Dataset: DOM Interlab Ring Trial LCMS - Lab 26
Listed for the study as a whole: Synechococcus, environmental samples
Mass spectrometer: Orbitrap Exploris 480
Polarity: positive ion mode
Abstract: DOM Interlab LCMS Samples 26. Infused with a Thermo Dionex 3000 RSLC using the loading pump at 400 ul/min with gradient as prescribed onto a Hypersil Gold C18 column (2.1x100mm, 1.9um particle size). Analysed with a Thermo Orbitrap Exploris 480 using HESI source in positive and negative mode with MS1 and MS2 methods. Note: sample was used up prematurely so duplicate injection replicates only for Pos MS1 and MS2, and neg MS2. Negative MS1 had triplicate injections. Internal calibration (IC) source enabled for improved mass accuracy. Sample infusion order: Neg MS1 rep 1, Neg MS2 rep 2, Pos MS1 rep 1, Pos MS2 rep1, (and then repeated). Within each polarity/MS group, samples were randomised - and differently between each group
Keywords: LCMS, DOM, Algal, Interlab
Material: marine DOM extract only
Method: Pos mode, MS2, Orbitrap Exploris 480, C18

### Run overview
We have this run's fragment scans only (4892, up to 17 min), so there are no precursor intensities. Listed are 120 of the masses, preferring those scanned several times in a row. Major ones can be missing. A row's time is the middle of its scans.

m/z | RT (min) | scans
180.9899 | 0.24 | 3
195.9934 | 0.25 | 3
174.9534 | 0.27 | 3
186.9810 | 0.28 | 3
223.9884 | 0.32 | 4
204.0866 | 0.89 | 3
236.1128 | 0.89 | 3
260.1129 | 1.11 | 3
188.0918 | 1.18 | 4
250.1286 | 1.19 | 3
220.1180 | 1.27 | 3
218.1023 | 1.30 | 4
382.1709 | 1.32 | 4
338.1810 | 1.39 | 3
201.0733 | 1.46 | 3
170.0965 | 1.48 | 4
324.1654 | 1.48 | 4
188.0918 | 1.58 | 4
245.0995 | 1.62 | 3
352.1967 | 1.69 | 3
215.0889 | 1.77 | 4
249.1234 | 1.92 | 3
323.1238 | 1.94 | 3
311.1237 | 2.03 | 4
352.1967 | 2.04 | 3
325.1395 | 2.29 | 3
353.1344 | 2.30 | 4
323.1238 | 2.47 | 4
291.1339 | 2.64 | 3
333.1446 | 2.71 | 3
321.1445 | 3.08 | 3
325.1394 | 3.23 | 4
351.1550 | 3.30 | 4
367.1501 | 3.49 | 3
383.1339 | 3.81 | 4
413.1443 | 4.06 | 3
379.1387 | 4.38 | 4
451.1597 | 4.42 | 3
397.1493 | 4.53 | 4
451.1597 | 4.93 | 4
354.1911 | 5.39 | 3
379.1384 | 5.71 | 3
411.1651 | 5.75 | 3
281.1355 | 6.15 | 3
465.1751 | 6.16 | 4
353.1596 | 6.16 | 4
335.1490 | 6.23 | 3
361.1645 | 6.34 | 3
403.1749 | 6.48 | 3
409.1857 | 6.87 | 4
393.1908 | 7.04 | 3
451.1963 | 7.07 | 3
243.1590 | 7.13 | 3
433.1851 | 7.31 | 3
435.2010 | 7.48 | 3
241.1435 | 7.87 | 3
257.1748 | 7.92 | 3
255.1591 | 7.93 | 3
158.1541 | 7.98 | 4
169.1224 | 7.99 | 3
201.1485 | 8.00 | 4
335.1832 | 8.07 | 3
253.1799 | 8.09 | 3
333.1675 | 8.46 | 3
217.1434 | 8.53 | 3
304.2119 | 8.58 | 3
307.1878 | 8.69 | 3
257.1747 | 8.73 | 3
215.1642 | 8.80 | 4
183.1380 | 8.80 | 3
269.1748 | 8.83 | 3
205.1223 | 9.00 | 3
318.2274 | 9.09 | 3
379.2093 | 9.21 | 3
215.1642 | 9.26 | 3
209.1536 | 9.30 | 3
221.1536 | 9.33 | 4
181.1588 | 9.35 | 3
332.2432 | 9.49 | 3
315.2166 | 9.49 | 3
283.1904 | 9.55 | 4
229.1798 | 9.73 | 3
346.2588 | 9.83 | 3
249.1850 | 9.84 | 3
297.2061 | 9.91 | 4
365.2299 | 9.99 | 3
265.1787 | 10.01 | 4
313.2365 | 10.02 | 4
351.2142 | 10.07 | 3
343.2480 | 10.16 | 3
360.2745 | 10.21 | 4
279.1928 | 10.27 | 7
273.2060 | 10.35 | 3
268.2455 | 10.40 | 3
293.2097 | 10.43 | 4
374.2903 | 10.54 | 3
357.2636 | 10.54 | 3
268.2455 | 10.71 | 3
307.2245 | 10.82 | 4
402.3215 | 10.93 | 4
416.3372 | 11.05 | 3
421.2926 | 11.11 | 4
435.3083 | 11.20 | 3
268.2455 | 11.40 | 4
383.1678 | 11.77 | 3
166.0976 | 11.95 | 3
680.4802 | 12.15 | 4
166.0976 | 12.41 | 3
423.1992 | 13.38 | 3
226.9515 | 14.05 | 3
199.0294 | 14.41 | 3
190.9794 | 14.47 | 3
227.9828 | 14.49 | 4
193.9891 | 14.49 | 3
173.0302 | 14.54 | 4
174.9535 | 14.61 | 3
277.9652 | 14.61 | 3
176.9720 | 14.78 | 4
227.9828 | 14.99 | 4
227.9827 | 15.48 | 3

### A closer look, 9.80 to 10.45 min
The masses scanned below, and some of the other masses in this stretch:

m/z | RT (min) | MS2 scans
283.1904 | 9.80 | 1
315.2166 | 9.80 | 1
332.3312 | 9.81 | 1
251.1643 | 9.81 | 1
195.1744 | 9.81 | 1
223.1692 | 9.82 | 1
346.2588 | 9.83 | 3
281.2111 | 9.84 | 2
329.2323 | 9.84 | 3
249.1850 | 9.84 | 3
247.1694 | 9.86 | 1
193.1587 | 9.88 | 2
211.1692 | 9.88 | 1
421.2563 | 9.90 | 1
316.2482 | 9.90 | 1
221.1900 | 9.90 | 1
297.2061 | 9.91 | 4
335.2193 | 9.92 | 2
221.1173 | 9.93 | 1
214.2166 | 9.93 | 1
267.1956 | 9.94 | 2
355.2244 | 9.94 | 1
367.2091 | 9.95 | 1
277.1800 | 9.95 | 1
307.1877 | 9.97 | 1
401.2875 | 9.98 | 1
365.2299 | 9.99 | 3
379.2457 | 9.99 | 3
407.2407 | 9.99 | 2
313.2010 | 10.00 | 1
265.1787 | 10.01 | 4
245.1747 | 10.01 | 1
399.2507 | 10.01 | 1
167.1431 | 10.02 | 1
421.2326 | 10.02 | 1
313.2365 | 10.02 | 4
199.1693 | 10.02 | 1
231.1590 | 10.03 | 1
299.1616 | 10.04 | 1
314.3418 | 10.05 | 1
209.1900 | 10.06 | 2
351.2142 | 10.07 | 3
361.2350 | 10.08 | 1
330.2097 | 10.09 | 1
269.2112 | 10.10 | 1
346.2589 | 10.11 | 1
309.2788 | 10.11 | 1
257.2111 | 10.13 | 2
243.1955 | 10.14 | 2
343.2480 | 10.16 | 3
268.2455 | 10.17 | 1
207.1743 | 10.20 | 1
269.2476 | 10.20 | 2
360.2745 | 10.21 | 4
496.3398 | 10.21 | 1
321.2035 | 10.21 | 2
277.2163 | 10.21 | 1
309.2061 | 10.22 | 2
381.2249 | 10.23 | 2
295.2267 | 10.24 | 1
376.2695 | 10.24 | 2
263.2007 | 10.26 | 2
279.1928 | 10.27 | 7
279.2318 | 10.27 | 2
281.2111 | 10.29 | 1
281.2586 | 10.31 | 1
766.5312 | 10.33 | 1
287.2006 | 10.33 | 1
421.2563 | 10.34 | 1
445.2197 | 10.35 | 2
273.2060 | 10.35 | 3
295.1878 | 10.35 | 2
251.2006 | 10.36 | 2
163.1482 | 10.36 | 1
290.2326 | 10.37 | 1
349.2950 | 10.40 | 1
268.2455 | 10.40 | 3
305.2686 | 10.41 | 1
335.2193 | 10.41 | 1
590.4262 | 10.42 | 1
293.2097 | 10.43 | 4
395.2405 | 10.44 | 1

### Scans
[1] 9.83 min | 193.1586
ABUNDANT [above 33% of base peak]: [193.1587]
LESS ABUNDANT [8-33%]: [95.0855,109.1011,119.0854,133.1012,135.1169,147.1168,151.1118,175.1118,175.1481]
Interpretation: The ion is C13H21O+. (p = 1.00)

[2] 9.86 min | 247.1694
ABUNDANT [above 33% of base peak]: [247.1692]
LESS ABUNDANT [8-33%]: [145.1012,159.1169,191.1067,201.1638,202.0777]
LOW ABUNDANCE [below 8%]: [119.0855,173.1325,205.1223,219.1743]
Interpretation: Assigned product ions: 219.1743 C15H23O+, 205.1223 C13H17O2+, 201.1638 C15H21+, 191.1067 C12H15O2+, 159.1169 C12H15+, 145.1012 C11H13+. The ion is C16H23O2+. (p = 1.00)

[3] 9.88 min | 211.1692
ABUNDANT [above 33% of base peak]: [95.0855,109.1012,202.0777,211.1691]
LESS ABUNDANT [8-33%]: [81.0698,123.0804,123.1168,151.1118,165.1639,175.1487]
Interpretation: Mass differences fit 2 H2O to 175.1487, CH2O2 to 165.1639. The ion is C13H23O2+. (p = 1.00)

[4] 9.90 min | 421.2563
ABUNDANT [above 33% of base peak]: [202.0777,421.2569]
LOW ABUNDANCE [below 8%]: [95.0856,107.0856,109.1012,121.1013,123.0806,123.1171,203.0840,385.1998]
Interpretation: Tentative composition C22H38NaO6+. Another ion of the same compound would help confirm this.

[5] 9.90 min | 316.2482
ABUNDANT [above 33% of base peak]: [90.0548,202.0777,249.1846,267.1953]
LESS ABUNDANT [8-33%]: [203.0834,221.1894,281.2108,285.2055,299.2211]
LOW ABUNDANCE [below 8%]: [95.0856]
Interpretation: Mass differences fit NH3 to 299.2211, CH5N to 285.2055, H2O + NH3 to 281.2108. Peaks explained: 285.2055 C16H29O4+, 281.2108 C17H29O3+, 267.1953 C16H27O3+, 249.1846 C16H25O2+. The ion is C17H34NO4+. (p = 1.00)

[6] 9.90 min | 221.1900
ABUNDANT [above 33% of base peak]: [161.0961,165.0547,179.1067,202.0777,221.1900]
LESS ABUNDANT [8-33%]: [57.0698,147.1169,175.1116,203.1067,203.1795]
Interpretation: Mass differences fit H2O to 203.1795. C15H25O+; most likely C15H24O as [M+H]+. No structure assigned.

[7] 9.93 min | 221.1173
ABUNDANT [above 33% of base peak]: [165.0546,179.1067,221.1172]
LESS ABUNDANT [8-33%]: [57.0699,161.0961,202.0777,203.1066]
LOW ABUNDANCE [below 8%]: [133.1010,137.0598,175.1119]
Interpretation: The ion is C13H17O3+. (p = 1.00)

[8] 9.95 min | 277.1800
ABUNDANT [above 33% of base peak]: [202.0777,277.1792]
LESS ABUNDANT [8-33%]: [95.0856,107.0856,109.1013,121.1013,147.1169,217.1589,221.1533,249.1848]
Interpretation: Mass differences fit CO to 249.1848, C2H4O2 to 217.1589. The ion is C17H25O3+. (p = 0.98)

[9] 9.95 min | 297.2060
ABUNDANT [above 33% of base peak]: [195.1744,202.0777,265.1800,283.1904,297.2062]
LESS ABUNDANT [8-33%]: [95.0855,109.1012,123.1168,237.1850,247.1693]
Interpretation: Tentative composition C17H29O4+. (p = 0.80)

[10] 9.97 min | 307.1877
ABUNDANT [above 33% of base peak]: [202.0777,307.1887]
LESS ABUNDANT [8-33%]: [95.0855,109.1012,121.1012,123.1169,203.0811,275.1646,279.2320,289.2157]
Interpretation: Peaks explained: 121.1012 C9H13+, 109.1012 C8H13+, 95.0855 C7H11+. Tentative composition C16H28NaO4+.

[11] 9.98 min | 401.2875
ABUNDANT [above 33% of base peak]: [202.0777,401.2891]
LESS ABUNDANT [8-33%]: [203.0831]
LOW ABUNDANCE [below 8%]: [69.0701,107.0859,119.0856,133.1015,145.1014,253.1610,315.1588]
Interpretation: Low-mass fragments fit 107.0859 C8H11+. Ranked ion formulas (unconfirmed): C20H42NaO6+ 0.10. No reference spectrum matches.

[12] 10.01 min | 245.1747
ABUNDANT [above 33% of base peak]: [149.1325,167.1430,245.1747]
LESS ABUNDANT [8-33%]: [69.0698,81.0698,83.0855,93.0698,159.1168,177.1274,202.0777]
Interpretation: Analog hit: Dodecanedioic acid | O=C(O)CCCCCCCCCCC(=O)O | [M+H]+ | delta +14.0157 | +CH2. Ion C13H25O4+, neutral C13H24O4. Probably one more CH2 (methylated form or homolog); the site is not known. The scaffold is a hypothesis.

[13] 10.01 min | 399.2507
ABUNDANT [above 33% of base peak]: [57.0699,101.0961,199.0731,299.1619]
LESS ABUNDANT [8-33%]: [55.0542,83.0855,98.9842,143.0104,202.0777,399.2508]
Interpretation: [M+H]+ of C18H39O7P: Tri(butoxyethyl)phosphate, CCCCOCCOP(=O)(OCCOCCCC)OCCOCCCC. (p = 0.97). Likely class: Organic phosphoric acids and derivatives.
Possible structures for C18H39O7P [M+H]+ (probability): Tri(butoxyethyl)phosphate, CCCCOCCOP(=O)(OCCOCCCC)OCCOCCCC (97%); none of these (3%)

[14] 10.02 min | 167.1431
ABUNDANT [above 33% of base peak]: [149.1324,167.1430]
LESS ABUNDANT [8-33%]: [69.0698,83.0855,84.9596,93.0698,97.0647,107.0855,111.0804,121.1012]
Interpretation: Assigned product ions: 149.1324 C11H17+, 83.0855 C6H11+. The ion is C11H19O+. (p = 1.00)

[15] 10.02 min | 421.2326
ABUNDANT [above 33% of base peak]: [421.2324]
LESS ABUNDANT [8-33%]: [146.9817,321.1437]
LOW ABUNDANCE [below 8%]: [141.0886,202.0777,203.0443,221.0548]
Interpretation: Appears at about the same time as scan 13, and the two masses fit one molecule, C18H39O7P, as [M+H]+ there and [M+Na]+ here. That would make the ion C18H39NaO7P+.
Possible structures for C18H39O7P [M+Na]+ (probability): Tri(butoxyethyl)phosphate, CCCCOCCOP(=O)(OCCOCCCC)OCCOCCCC (17%); none of these (83%)

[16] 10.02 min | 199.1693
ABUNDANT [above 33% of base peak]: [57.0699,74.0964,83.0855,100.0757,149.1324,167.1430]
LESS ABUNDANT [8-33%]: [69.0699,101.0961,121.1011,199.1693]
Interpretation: Mass differences fit CH4O to 167.1430. The ion is C12H23O2+. (p = 1.00)

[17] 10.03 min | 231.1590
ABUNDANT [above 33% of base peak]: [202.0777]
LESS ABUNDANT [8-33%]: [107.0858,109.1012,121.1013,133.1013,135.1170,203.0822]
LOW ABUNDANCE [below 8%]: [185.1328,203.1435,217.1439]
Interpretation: Tentative composition C12H23O4+. May be an in-source fragment.

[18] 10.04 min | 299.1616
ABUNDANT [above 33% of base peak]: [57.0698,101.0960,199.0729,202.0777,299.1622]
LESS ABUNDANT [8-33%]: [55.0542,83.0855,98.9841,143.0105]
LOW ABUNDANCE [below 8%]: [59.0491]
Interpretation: Formula C12H27O6P, ion [M+H]+. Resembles Bis(2-butoxyethyl) hydrogen phosphate (CCCCOCCOP(=O)(O)OCCOCCCC) but not peak for peak; possibly an isomer.

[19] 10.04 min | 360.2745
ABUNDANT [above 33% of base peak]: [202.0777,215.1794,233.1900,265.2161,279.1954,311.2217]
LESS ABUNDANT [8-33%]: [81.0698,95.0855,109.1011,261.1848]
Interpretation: C19H38NO5+; most likely C19H34O5 as [M+NH4]+. No structure assigned. (p = 0.97)

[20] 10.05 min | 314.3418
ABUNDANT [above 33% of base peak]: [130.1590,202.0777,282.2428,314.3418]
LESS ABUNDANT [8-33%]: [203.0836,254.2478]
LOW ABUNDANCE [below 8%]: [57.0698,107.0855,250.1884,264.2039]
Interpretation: Tentative composition C20H44NO+.

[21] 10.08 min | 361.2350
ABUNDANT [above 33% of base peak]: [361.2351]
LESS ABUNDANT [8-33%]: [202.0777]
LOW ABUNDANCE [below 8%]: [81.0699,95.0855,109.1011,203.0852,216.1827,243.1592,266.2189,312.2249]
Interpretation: Low-mass fragments fit 109.1011 C8H13+, 95.0855 C7H11+, 81.0699 C6H9+. No confident formula. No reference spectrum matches.

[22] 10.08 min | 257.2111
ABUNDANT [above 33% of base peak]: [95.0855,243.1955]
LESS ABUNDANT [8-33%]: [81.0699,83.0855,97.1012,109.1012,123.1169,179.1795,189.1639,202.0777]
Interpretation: C15H29O3+; most likely C15H28O3 as [M+H]+. No structure assigned. (p = 0.98).
Possible structures for C15H28O3 [M+H]+ (probability): methyl 12-oxotetradecanoate, CCC(=O)CCCCCCCCCCC(=O)OC (15%); none of these (85%)

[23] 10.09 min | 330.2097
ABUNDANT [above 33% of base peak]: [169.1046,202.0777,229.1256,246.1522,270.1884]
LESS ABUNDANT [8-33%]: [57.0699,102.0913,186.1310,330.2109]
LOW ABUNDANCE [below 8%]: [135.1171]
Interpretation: C17H32NO3S+; most likely C17H31NO3S as [M+H]+. No structure assigned. (p = 0.90) Likely class: Carboxylic acids and derivatives.

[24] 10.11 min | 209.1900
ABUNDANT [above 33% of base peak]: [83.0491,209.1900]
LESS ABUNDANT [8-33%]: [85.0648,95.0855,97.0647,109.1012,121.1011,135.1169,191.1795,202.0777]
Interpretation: Assigned product ions: 135.1169 C10H15+, 109.1012 C8H13+, 97.0647 C6H9O+, 95.0855 C7H11+, 85.0648 C5H9O+, 83.0491 C5H7O+. The ion is C14H25O+. (p = 1.00)

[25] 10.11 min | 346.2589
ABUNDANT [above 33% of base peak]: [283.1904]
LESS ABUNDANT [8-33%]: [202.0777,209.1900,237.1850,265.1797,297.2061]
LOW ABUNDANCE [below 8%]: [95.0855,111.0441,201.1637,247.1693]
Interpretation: The ion is C18H36NO5+. (p = 1.00)

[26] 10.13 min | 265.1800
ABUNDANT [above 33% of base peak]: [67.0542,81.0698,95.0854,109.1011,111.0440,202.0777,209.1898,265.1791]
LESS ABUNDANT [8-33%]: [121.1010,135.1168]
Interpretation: The ion is C16H25O3+. (p = 0.99)

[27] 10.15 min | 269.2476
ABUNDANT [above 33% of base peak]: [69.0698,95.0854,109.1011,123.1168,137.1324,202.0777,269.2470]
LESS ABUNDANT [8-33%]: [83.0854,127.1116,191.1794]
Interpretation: C17H33O2+; most likely C17H32O2 as [M+H]+. No structure assigned. (p = 0.94)

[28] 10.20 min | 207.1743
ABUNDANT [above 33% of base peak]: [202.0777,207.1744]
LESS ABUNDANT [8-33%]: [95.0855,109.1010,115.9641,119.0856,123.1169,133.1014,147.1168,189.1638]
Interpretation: Mass differences fit H2O to 189.1638. The ion is C14H23O+. (p = 1.00)

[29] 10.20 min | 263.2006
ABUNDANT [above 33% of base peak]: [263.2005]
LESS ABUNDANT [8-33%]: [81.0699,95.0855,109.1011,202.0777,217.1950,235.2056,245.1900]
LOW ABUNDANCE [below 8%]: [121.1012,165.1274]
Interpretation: The ion is C17H27O2+. (p = 1.00)

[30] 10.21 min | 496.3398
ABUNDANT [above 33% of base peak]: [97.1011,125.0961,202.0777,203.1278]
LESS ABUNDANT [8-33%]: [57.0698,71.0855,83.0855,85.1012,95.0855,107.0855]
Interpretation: The ion is C24H51NO7P+. (p = 0.96) Likely class: Glycerophospholipids. This scan alone may not settle the call.

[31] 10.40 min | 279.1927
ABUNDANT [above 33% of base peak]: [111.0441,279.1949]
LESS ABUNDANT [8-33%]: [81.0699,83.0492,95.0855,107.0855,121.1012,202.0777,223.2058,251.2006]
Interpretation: Low-mass fragments fit 95.0855 C7H11+, 83.0492 C5H7O+, 81.0699 C6H9+. No confident formula. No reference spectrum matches.

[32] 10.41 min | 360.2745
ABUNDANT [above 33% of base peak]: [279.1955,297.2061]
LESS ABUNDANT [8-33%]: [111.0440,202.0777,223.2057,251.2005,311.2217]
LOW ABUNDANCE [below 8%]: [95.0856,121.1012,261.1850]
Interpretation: Peaks explained: 311.2217 C18H31O4+, 297.2061 C17H29O4+, 279.1955 C17H27O3+, 223.2057 C15H27O+. C19H38NO5+; most likely C19H34O5 as [M+NH4]+. No structure assigned. (p = 0.97)

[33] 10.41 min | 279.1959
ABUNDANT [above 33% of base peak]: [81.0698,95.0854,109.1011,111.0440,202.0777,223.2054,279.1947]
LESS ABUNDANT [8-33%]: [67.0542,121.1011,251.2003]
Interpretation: Assigned ions: 223.2054 C15H27O+, 111.0440 C6H7O2+, 109.1011 C8H13+, 95.0854 C7H11+, 81.0698 C6H9+, 67.0542 C5H7+. The ion is C17H27O3+. (p = 0.99)

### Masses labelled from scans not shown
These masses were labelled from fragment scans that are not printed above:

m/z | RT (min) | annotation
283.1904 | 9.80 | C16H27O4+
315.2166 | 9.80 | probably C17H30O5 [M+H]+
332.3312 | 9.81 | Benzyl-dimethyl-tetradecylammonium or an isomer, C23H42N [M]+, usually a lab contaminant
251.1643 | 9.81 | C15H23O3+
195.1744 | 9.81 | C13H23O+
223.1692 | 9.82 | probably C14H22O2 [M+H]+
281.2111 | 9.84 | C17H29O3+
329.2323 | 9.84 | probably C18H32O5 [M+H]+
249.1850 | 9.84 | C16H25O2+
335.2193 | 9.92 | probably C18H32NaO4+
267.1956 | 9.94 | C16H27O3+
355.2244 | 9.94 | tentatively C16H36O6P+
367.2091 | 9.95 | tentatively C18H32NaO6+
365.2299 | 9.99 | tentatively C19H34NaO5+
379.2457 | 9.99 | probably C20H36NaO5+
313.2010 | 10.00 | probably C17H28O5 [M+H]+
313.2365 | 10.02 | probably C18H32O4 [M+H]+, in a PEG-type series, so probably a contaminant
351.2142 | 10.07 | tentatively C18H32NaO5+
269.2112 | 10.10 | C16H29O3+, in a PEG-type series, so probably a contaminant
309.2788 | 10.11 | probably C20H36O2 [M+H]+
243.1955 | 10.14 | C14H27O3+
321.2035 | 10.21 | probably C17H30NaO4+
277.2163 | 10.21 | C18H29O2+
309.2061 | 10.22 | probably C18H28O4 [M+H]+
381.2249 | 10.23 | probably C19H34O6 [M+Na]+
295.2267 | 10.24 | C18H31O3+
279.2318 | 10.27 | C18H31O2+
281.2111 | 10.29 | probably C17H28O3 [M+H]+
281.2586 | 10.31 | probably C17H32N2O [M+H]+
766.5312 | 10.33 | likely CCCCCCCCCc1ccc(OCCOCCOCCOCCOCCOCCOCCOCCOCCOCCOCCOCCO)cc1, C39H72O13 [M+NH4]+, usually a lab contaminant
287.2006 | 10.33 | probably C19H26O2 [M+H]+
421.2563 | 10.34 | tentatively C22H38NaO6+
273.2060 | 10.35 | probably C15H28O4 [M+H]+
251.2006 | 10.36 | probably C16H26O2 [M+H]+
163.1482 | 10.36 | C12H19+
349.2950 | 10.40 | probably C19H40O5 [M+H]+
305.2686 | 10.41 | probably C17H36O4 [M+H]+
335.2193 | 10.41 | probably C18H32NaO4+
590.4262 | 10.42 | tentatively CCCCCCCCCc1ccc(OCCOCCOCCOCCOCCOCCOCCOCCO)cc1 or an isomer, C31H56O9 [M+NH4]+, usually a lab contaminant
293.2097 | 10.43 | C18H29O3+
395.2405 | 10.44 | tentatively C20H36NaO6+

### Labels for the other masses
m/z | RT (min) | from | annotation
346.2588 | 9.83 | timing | probably [M+NH4]+ of the molecule that gives 329.2323 (C18H32O5)
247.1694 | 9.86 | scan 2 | C16H23O2+
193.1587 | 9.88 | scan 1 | C13H21O+
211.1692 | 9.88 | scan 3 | C13H23O2+
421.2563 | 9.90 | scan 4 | tentatively C22H38NaO6+
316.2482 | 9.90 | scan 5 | C17H34NO4+
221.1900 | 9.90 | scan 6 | probably C15H24O [M+H]+
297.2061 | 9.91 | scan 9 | tentatively C17H29O4+
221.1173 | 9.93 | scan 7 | C13H17O3+
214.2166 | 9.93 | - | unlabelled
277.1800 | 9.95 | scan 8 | C17H25O3+
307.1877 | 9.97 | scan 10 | tentatively C16H28NaO4+
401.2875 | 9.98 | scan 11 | unlabelled
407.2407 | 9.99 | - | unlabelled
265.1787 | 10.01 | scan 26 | C16H25O3+
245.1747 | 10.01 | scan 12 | probably C13H24O4 [M+H]+
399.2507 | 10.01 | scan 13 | Tri(butoxyethyl)phosphate, C18H39O7P [M+H]+, usually a lab contaminant
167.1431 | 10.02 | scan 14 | C11H19O+
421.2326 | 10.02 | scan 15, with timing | probably [M+Na]+ of the molecule that gives 399.2507 (Tri(butoxyethyl)phosphate), usually a lab contaminant
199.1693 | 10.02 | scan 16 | C12H23O2+
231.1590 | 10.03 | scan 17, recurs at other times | tentatively C12H23O4+ (perhaps background, or a peak's tail)
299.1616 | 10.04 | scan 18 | tentatively Bis(2-butoxyethyl) hydrogen phosphate or an isomer, C12H27O6P [M+H]+, usually a lab contaminant
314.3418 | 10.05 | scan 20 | tentatively C20H44NO+
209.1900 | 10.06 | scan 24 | C14H25O+
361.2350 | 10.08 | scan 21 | unlabelled
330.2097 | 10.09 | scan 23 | probably C17H31NO3S [M+H]+
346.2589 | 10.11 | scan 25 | C18H36NO5+
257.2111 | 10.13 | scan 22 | probably C15H28O3 [M+H]+
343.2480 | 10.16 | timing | probably [M+H]+ of the molecule that gives 360.2745 (C19H34O5)
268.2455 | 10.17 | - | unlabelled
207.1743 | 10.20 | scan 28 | C14H23O+
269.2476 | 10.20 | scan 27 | probably C17H32O2 [M+H]+
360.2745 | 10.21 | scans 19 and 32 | probably C19H34O5 [M+NH4]+
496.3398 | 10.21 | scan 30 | probably C24H51NO7P+
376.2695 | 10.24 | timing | probably [M+NH4]+ of the molecule that gives 381.2249 (C19H34O6)
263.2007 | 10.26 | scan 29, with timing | probably [M+H-H2O]+ of the molecule that gives 281.2111 (C17H28O3)
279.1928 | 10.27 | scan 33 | C17H27O3+
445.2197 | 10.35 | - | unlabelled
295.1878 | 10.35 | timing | probably [M+Na]+ of the molecule that gives 273.2060 (C15H28O4)
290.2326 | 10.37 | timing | probably [M+NH4]+ of the molecule that gives 273.2060 (C15H28O4)
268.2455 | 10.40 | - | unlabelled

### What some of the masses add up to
- At 9.84 min, 2 masses probably come from one molecule, C18H32O5: 329.2323 [M+H]+ and 346.2588 [M+NH4]+.
- At 10.01 min, 2 masses probably come from one molecule, Tri(butoxyethyl)phosphate (C18H39O7P), usually a lab contaminant: 399.2507 [M+H]+ and 421.2326 [M+Na]+.
- At 10.21 min, 2 masses probably come from one molecule, C19H34O5: 360.2745 [M+NH4]+ and 343.2480 [M+H]+.
- At 10.23 min, 2 masses probably come from one molecule, C19H34O6: 381.2249 [M+Na]+ and 376.2695 [M+NH4]+.
- At 10.29 min, 2 masses probably come from one molecule, C17H28O3: 281.2111 [M+H]+ and 263.2007 [M+H-H2O]+.
- At 10.35 min, 3 masses probably come from one molecule, C15H28O4: 273.2060 [M+H]+, 295.1878 [M+Na]+ and 290.2326 [M+NH4]+.